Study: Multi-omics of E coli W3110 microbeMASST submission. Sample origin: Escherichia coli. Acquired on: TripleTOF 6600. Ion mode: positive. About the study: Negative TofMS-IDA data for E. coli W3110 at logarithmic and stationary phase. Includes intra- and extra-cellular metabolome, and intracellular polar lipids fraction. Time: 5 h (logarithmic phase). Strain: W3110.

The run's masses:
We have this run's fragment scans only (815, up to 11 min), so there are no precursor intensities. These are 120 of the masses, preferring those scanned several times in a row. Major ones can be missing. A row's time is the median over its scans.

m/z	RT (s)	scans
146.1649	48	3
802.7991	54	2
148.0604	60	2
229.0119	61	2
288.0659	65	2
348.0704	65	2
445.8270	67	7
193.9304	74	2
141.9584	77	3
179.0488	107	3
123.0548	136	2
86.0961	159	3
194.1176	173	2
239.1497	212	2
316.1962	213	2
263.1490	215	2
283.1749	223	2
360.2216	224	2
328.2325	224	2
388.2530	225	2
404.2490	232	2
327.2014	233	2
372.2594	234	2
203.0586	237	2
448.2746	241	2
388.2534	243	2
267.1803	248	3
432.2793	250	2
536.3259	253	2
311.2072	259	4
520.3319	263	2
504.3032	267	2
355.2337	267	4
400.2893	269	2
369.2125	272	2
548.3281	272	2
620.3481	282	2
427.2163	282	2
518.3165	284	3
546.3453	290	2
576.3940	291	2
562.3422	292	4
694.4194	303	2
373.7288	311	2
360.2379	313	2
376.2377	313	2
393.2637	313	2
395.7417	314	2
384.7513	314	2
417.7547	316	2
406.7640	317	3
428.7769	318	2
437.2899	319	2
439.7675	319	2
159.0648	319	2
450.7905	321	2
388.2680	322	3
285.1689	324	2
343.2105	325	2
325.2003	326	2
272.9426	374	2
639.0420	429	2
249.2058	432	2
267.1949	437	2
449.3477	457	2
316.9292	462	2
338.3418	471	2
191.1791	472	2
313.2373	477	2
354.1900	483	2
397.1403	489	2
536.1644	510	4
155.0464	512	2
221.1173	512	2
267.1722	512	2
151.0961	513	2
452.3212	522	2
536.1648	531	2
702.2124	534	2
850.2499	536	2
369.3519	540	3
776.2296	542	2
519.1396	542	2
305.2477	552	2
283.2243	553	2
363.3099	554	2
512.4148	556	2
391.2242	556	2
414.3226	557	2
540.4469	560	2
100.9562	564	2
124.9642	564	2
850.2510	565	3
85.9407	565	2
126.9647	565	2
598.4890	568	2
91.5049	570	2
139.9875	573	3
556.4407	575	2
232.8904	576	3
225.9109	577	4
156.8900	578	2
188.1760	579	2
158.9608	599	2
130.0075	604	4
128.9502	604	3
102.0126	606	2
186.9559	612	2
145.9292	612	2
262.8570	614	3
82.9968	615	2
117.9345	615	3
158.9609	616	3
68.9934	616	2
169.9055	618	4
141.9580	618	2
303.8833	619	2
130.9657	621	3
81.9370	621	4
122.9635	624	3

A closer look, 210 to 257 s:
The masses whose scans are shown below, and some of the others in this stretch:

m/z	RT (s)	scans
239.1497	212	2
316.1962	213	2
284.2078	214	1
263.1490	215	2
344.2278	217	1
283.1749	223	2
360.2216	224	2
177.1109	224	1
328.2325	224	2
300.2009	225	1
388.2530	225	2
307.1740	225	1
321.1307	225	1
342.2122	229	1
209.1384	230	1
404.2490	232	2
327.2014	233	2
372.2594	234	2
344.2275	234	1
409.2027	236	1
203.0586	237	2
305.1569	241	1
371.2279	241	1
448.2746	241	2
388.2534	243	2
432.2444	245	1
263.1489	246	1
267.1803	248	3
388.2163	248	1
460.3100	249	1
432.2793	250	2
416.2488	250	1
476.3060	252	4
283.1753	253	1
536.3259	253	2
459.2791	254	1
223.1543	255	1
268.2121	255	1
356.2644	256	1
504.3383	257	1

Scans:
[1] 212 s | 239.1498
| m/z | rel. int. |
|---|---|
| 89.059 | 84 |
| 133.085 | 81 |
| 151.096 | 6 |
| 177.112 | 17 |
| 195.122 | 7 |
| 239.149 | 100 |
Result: The ion is C10H23O6+. Likely class: Organooxygen compounds. May be an in-source fragment.
Peaks:
  239.149 precursor
  195.122 C8H19O5+ (loss of C2H4O)
  177.112 C8H17O4+ (loss of C2H6O2)
  151.096 C6H15O4+ (loss of C4H8O2)
  133.085 C6H13O3+
  89.059 C4H9O2+

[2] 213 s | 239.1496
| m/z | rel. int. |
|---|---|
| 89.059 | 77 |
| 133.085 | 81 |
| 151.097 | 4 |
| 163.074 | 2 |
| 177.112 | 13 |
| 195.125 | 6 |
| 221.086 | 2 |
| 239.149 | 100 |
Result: The ion is C10H23O6+. Likely class: Organooxygen compounds. May be an in-source fragment.
Peaks:
  239.149 precursor
  177.112 C8H17O4+ (loss of C2H6O2)
  151.097 C6H15O4+ (loss of C4H8O2)
  133.085 C6H13O3+
  89.059 C4H9O2+

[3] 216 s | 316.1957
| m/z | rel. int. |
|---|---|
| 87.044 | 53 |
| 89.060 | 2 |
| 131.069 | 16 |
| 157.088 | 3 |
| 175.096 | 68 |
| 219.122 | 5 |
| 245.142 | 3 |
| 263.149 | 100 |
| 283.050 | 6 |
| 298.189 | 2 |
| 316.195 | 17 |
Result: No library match. No formula scored well. By mass alone: 87.044 C4H7O2+.

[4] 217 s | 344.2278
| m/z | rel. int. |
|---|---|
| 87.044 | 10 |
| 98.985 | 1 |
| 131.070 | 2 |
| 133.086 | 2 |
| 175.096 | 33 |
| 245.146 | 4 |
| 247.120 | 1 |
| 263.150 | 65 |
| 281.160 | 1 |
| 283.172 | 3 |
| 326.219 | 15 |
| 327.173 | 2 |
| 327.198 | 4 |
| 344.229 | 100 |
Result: Tentatively heptaethylene glycol, OCCOCCOCCOCCOCCOCCOCCO (C14H30O8, [M+NH4]+).
Candidates for C14H30O8 [M+NH4]+, with the chance of each:
  50% heptaethylene glycol, OCCOCCOCCOCCOCCOCCOCCO
  50% none of these
Peaks:
  344.229 precursor
  327.198 C14H31O8+ (loss of NH3)
  283.172 C12H27O7+ (loss of C2H7NO)
  263.150 C12H23O6+
  175.096 C8H15O4+
  87.044 C4H7O2+

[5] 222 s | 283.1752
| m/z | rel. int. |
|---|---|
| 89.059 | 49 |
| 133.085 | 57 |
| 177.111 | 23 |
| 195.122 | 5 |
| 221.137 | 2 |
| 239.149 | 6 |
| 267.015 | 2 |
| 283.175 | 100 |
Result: Neutral formula C12H26O7 ([M+H]+); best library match Hexaethylene glycol, SMILES OCCOCCOCCOCCOCCOCCO.
Peaks:
  283.175 precursor
  239.149 C10H23O6+ (loss of C2H4O)
  195.122 C8H19O5+ (*OCCOCCOCCOCCO)
  177.111 C8H17O4+ (*CCOCCOCCOCCO)
  133.085 C6H13O3+ (*CCOCCOCCO)
  89.059 C4H9O2+ (*CCOCCO)

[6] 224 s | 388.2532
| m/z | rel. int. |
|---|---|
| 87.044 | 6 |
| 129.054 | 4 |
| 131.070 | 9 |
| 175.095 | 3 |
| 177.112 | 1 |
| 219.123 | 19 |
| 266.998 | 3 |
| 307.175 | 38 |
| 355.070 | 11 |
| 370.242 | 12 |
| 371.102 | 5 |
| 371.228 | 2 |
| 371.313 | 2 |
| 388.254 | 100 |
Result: Best ion formula, uncertain: C16H38NO9+. This spectrum alone may not be enough to confirm it.
Peaks:
  388.254 precursor
  371.228 C16H35O9+ (loss of NH3)
  370.242 C16H36NO8+ (loss of H2O)
  307.175 C14H27O7+
  175.095 C8H15O4+
  131.070 C6H11O3+
  129.054 C6H9O3+
  87.044 C4H7O2+

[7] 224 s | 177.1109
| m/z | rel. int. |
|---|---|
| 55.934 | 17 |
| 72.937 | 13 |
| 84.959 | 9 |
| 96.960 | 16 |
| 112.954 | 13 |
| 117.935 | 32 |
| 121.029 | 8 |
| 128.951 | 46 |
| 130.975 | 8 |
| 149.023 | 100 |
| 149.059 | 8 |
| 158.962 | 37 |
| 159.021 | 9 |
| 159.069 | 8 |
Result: Best ion formula, uncertain: C8H17O4+. May be an in-source fragment. Much of the strong signal is not assigned to this ion.

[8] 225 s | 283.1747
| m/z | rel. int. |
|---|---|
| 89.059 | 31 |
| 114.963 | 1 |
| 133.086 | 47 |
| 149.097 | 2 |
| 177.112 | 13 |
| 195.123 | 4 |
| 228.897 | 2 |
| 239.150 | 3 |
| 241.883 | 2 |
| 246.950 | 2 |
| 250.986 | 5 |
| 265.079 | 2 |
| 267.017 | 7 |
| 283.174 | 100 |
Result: Level 2: Hexaethylene glycol | C12H26O7 | [M+H]+ | OCCOCCOCCOCCOCCOCCO.
Peaks:
  283.174 precursor
  195.123 C8H19O5+ (*OCCOCCOCCOCCO)
  177.112 C8H17O4+ (*CCOCCOCCOCCO)
  133.086 C6H13O3+ (*CCOCCOCCO)
  89.059 C4H9O2+ (*CCOCCO)

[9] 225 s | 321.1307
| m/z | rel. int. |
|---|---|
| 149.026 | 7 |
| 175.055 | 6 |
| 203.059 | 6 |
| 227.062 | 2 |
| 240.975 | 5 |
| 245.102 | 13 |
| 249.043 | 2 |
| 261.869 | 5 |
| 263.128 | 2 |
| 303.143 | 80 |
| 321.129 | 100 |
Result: Elutes with scan 5, and together they fit one molecule, C12H26O7, as [M+H]+ there and [M+K]+ here. The ion is then C12H26KO7+.

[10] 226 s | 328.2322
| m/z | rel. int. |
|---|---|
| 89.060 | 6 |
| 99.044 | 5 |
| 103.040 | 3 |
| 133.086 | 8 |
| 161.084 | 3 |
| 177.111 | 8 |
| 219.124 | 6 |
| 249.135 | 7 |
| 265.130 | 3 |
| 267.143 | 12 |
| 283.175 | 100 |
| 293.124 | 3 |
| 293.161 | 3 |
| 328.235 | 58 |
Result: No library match. No formula scored well. Losses from the precursor: C2H7N to 283.175. By mass alone: 89.060 C4H9O2+.

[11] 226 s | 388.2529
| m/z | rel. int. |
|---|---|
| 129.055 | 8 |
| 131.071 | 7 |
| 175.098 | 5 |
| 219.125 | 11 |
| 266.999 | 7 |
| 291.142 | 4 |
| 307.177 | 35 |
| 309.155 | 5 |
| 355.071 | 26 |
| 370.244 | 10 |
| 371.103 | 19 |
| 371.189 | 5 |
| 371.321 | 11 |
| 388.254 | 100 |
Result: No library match. No formula scored well.

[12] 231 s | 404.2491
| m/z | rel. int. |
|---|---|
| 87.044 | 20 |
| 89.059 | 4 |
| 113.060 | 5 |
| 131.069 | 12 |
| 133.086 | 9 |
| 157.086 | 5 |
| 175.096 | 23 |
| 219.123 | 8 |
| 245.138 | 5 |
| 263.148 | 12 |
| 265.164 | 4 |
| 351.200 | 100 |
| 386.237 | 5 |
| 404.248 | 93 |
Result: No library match. No formula scored well. By mass alone: 87.044 C4H7O2+.

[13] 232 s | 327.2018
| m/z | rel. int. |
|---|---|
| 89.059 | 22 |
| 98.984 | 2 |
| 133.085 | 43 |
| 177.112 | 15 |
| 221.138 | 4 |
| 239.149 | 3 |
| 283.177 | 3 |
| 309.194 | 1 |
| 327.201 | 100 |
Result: The ion is C14H31O8+. Likely class: Organooxygen compounds.
Peaks:
  327.201 precursor
  239.149 C10H23O6+ (loss of C4H8O2)
  221.138 C10H21O5+
  177.112 C8H17O4+
  133.085 C6H13O3+
  89.059 C4H9O2+

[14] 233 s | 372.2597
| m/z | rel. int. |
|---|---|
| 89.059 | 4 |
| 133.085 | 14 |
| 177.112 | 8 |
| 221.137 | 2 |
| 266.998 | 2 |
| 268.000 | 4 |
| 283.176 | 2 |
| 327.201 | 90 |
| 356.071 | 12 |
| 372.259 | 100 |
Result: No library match. No formula scored well. Losses from the precursor: C2H7N to 327.201.

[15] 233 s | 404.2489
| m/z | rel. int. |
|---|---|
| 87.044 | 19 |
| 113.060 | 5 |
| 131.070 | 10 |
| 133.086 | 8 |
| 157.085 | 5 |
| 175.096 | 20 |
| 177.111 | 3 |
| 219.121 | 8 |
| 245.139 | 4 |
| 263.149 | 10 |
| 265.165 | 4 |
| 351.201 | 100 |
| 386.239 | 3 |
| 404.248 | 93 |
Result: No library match. No formula scored well. By mass alone: 87.044 C4H7O2+.

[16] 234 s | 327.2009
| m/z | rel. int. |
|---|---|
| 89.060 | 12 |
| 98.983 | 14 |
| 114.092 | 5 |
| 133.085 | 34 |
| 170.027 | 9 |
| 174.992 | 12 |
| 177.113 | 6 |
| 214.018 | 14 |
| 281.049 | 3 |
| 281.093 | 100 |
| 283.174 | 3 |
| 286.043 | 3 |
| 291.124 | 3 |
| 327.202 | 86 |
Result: The ion is C14H31O8+.

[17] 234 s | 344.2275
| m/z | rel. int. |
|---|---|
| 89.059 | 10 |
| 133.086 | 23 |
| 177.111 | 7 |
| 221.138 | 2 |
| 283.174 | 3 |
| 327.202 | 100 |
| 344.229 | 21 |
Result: Best structure, with high confidence: heptaethylene glycol, OCCOCCOCCOCCOCCOCCOCCO (C14H30O8, [M+NH4]+). Likely class: Organooxygen compounds.
Candidates for C14H30O8 [M+NH4]+, with the chance of each:
  97% heptaethylene glycol, OCCOCCOCCOCCOCCOCCOCCO
  3% none of these
Peaks:
  344.229 precursor
  327.202 C14H31O8+ (loss of NH3)
  177.111 C8H17O4+ (*CCOCCOCCOCCO)
  133.086 C6H13O3+ (*CCOCCOCCO)
  89.059 C4H9O2+ (*CCOCCO)

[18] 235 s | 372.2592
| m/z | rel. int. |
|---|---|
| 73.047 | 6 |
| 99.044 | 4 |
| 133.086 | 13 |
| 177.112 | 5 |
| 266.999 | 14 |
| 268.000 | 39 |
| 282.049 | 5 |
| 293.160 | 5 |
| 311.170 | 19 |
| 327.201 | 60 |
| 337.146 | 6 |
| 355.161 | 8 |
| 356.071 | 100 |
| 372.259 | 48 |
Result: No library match. No formula scored well. Losses from the precursor: C2H7N to 327.201. By mass alone: 133.086 C6H13O3+.

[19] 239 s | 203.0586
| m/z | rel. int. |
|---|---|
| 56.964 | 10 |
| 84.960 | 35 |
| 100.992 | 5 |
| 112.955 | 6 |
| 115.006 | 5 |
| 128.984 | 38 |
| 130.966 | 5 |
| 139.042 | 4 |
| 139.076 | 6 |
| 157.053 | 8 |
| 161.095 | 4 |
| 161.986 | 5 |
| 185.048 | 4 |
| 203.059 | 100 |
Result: Likely calcium adduct ion: CaC7H15O4+.

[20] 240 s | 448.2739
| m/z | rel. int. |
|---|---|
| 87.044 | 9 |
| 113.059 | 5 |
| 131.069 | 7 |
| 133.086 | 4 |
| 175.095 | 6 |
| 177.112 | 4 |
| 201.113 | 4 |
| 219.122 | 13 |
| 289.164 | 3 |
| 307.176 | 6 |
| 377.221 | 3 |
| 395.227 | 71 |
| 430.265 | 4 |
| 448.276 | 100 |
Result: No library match. No formula scored well. By mass alone: 133.086 C6H13O3+, 87.044 C4H7O2+.

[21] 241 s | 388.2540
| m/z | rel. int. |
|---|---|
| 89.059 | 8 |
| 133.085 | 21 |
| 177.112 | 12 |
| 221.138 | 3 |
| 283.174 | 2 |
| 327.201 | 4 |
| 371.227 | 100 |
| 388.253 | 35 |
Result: Best structure, with high confidence: Octaethylene glycol, OCCOCCOCCOCCOCCOCCOCCOCCO (C16H34O9, [M+NH4]+). Likely class: Organooxygen compounds.
Candidates for C16H34O9 [M+NH4]+, with the chance of each:
  91% Octaethylene glycol, OCCOCCOCCOCCOCCOCCOCCOCCO
  9% none of these
Peaks:
  388.253 precursor
  371.227 C16H35O9+ (loss of NH3)
  177.112 C8H17O4+ (*CCOCCOCCOCCO)
  133.085 C6H13O3+ (*CCOCCOCCO)
  89.059 C4H9O2+ (*CCOCCO)

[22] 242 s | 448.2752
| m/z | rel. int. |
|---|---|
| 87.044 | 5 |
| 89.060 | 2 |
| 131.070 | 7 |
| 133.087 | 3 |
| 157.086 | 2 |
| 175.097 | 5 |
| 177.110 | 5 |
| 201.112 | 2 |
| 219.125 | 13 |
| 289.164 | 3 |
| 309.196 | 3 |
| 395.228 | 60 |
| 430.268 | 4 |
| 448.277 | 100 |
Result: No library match. No formula scored well. By mass alone: 131.070 C6H11O3+, 87.044 C4H7O2+.

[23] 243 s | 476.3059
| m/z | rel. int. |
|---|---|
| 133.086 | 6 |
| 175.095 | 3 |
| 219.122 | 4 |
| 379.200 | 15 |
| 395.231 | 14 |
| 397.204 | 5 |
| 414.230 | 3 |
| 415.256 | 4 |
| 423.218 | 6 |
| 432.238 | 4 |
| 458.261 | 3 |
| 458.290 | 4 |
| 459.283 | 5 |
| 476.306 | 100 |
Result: Best ion formula, uncertain: C20H46NO11+.

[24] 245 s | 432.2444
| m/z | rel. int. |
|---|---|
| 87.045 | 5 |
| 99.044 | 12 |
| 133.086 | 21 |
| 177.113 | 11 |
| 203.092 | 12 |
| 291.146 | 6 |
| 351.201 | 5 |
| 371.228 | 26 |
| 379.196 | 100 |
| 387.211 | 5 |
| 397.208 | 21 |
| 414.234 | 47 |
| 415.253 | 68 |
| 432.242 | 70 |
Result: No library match. No formula scored well. Losses from the precursor: H2O to 414.234. By mass alone: 99.044 C5H7O2+.

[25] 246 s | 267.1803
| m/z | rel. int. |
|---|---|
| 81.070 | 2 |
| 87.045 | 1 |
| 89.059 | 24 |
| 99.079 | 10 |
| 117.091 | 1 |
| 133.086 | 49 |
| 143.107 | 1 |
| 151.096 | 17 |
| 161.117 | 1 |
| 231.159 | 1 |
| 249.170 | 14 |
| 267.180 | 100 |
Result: Ion C12H27O6+, likely [M+H]+ of C12H26O6; structure open.
Peaks:
  267.180 precursor
  249.170 C12H25O5+ (loss of H2O)
  151.096 C6H15O4+
  133.086 C6H13O3+
  99.079 C6H11O+
  89.059 C4H9O2+

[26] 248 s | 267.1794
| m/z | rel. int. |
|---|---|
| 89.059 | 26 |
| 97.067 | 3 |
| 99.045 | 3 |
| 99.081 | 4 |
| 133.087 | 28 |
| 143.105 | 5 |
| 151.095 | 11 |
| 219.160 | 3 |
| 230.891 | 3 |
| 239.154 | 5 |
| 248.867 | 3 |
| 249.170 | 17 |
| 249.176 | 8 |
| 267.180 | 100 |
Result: Ion C12H27O6+, likely [M+H]+ of C12H26O6; structure open. Likely class: Organooxygen compounds.
Candidates for C12H26O6 [M+H]+, with the chance of each:
  5% CCC(CO)(CO)COCC(CO)(CO)CCO (in silico)
  3% CCC(CO)(CO)COCCOCCOCCO
  3% CCC(CO)(CO)COCC(CO)(CO)C(C)O (in silico)
  89% none of these
Peaks:
  267.180 precursor
  249.170 C12H25O5+ (loss of H2O)
  143.105 C8H15O2+
  133.087 C6H13O3+
  99.081 C6H11O+
  89.059 C4H9O2+

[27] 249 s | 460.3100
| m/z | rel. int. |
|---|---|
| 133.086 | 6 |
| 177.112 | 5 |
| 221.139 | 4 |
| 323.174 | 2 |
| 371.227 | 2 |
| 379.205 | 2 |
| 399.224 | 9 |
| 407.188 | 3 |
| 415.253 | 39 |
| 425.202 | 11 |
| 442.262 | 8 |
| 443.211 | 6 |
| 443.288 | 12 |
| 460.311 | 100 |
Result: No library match. No formula scored well. Losses from the precursor: C2H7N to 415.253.

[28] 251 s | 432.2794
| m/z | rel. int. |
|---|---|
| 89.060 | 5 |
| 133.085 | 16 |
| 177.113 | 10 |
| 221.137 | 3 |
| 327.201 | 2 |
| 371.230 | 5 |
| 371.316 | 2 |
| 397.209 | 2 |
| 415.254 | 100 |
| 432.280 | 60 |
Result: [M+NH4]+ of C18H38O10, probably Nonaethylene glycol, OCCOCCOCCOCCOCCOCCOCCOCCOCCO. Likely class: Organooxygen compounds.
Candidates for C18H38O10 [M+NH4]+, with the chance of each:
  84% Nonaethylene glycol, OCCOCCOCCOCCOCCOCCOCCOCCOCCO
  16% none of these
Peaks:
  432.280 precursor
  415.254 C18H39O10+ (loss of NH3)
  177.113 C8H17O4+ (*CCOCCOCCOCCO)
  133.085 C6H13O3+ (*CCOCCOCCO)
  89.060 C4H9O2+ (*CCOCCO)

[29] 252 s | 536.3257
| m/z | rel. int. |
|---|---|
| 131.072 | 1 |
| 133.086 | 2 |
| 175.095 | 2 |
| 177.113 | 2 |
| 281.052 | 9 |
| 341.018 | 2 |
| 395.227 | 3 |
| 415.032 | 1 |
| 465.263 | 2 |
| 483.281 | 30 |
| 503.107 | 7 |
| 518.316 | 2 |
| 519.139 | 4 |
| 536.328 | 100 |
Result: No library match. Candidate ion formulas, none certain: C26H50NO8S+ 0.18. By mass alone: 133.086 C6H13O3+.

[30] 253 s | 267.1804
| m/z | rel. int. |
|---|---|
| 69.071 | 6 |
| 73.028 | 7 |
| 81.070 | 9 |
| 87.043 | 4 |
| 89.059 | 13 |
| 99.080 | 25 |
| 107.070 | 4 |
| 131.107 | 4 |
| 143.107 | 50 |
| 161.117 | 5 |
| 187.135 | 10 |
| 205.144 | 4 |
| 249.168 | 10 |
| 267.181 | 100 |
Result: Ion C12H27O6+, likely [M+H]+ of C12H26O6; structure open. Likely class: Organooxygen compounds.
Candidates for C12H26O6 [M+H]+, with the chance of each:
  9% CCC(CO)(COCCO)COCCOCCO (in silico)
  3% 2-[2,2-bis(2-hydroxyethoxymethyl)butoxy]ethanol, CCC(COCCO)(COCCO)COCCO
  88% none of these
Peaks:
  267.181 precursor
  249.168 C12H25O5+ (loss of H2O)
  161.117 C8H17O3+
  143.107 C8H15O2+
  131.107 C7H15O2+
  107.070 C4H11O3+
  99.080 C6H11O+
  89.059 C4H9O2+
  87.043 C4H7O2+
  81.070 C6H9+
  73.028 C3H5O2+
  69.071 C5H9+

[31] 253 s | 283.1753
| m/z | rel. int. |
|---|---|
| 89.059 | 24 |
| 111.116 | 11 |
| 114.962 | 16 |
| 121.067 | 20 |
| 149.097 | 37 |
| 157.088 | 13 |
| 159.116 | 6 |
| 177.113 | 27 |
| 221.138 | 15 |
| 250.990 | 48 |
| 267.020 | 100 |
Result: Best ion formula, uncertain: C12H27O7+.

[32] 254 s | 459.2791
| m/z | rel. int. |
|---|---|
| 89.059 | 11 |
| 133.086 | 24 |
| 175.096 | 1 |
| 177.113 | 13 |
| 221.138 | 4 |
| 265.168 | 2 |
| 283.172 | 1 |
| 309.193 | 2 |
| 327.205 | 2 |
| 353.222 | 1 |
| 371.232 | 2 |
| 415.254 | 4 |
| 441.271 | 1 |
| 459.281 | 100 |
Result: Putatively decaethylene glycol (C20H42O11, [M+H]+): OCCOCCOCCOCCOCCOCCOCCOCCOCCOCCO.
Peaks:
  459.281 precursor
  441.271 C20H41O10+ (loss of H2O)
  415.254 C18H39O10+ (loss of C2H4O)
  283.172 C12H27O7+ (*OCCOCCOCCOCCOCCOCCO)
  221.138 C10H21O5+ (*CCOCCOCCOCCOCCO)
  175.096 C8H15O4+
  133.086 C6H13O3+ (*CCOCCOCCO)
  89.059 C4H9O2+ (*CCOCCO)

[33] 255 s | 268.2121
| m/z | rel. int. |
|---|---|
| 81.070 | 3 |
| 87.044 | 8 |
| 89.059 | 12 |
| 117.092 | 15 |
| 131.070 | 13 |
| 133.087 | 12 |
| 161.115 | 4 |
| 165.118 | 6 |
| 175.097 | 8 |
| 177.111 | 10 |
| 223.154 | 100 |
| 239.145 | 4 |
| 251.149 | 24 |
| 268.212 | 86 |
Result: Ion C12H30NO5+, likely [M+NH4]+ of C12H26O5; structure open. Likely class: Organooxygen compounds.
Candidates for C12H26O5 [M+NH4]+, with the chance of each:
  10% 3,6,9,12,15-Pentaoxaheptadecane, CCOCCOCCOCCOCCOCC
  90% none of these
Peaks:
  268.212 precursor
  223.154 C10H23O5+ (loss of C2H7N)
  131.070 C6H11O3+
  117.092 C6H13O2+
  89.059 C4H9O2+
  87.044 C4H7O2+

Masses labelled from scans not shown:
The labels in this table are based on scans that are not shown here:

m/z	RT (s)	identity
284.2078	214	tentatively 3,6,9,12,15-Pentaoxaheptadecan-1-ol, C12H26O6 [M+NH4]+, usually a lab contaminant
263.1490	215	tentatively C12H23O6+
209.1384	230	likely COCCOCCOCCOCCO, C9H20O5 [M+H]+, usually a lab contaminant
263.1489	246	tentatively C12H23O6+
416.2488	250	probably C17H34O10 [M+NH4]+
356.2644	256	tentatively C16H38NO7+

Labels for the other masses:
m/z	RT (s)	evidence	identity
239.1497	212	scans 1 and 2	C10H23O6+
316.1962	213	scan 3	no label
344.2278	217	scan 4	tentatively heptaethylene glycol, C14H30O8 [M+NH4]+, usually a lab contaminant
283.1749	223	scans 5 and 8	putatively Hexaethylene glycol, C12H26O7 [M+H]+, usually a lab contaminant
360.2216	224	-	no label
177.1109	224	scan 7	tentatively C8H17O4+ (the spectrum may be mixed)
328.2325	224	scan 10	no label
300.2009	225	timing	probably [M+NH4]+ of the molecule that gives 283.1749 (putatively Hexaethylene glycol), usually a lab contaminant
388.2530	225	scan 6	tentatively C16H38NO9+
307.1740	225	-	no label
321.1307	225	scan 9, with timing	probably [M+K]+ of the molecule that gives 283.1749 (putatively Hexaethylene glycol), usually a lab contaminant
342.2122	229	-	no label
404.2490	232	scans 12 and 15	no label
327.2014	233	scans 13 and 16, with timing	probably [M+H]+ of the molecule that gives 344.2275 (heptaethylene glycol), usually a lab contaminant
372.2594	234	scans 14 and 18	no label
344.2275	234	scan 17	heptaethylene glycol, C14H30O8 [M+NH4]+, usually a lab contaminant
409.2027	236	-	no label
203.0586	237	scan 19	probably a calcium adduct ion
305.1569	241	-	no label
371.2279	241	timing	probably [M+H]+ of the molecule that gives 388.2534 (Octaethylene glycol), usually a lab contaminant
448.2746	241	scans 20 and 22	no label
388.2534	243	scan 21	Octaethylene glycol, C16H34O9 [M+NH4]+, usually a lab contaminant
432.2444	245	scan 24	no label
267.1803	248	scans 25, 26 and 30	probably C12H26O6 [M+H]+, in a PEG-type series, so probably a contaminant
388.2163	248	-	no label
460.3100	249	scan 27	no label
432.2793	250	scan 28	likely Nonaethylene glycol, C18H38O10 [M+NH4]+, usually a lab contaminant
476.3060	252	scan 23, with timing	probably [M+NH4]+ of the molecule that gives 459.2791 (putatively decaethylene glycol), usually a lab contaminant
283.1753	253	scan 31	tentatively C12H27O7+
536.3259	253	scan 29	no label
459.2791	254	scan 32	putatively decaethylene glycol, C20H42O11 [M+H]+, usually a lab contaminant
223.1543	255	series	likely an ethoxylated polymer, one of a series with steps of C2H4O
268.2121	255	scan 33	probably C12H26O5 [M+NH4]+
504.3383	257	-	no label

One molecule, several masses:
- At 223 s, 3 masses probably come from one molecule, putatively Hexaethylene glycol (C12H26O7), usually a lab contaminant: 283.1749 [M+H]+, 300.2009 [M+NH4]+ and 321.1307 [M+K]+.
- At 234 s, 2 masses probably come from one molecule, heptaethylene glycol (C14H30O8), usually a lab contaminant: 344.2275 [M+NH4]+ and 327.2014 [M+H]+.
- At 243 s, 2 masses probably come from one molecule, Octaethylene glycol (C16H34O9), usually a lab contaminant: 388.2534 [M+NH4]+ and 371.2279 [M+H]+.
- At 254 s, 2 masses probably come from one molecule, putatively decaethylene glycol (C20H42O11), usually a lab contaminant: 459.2791 [M+H]+ and 476.3060 [M+NH4]+.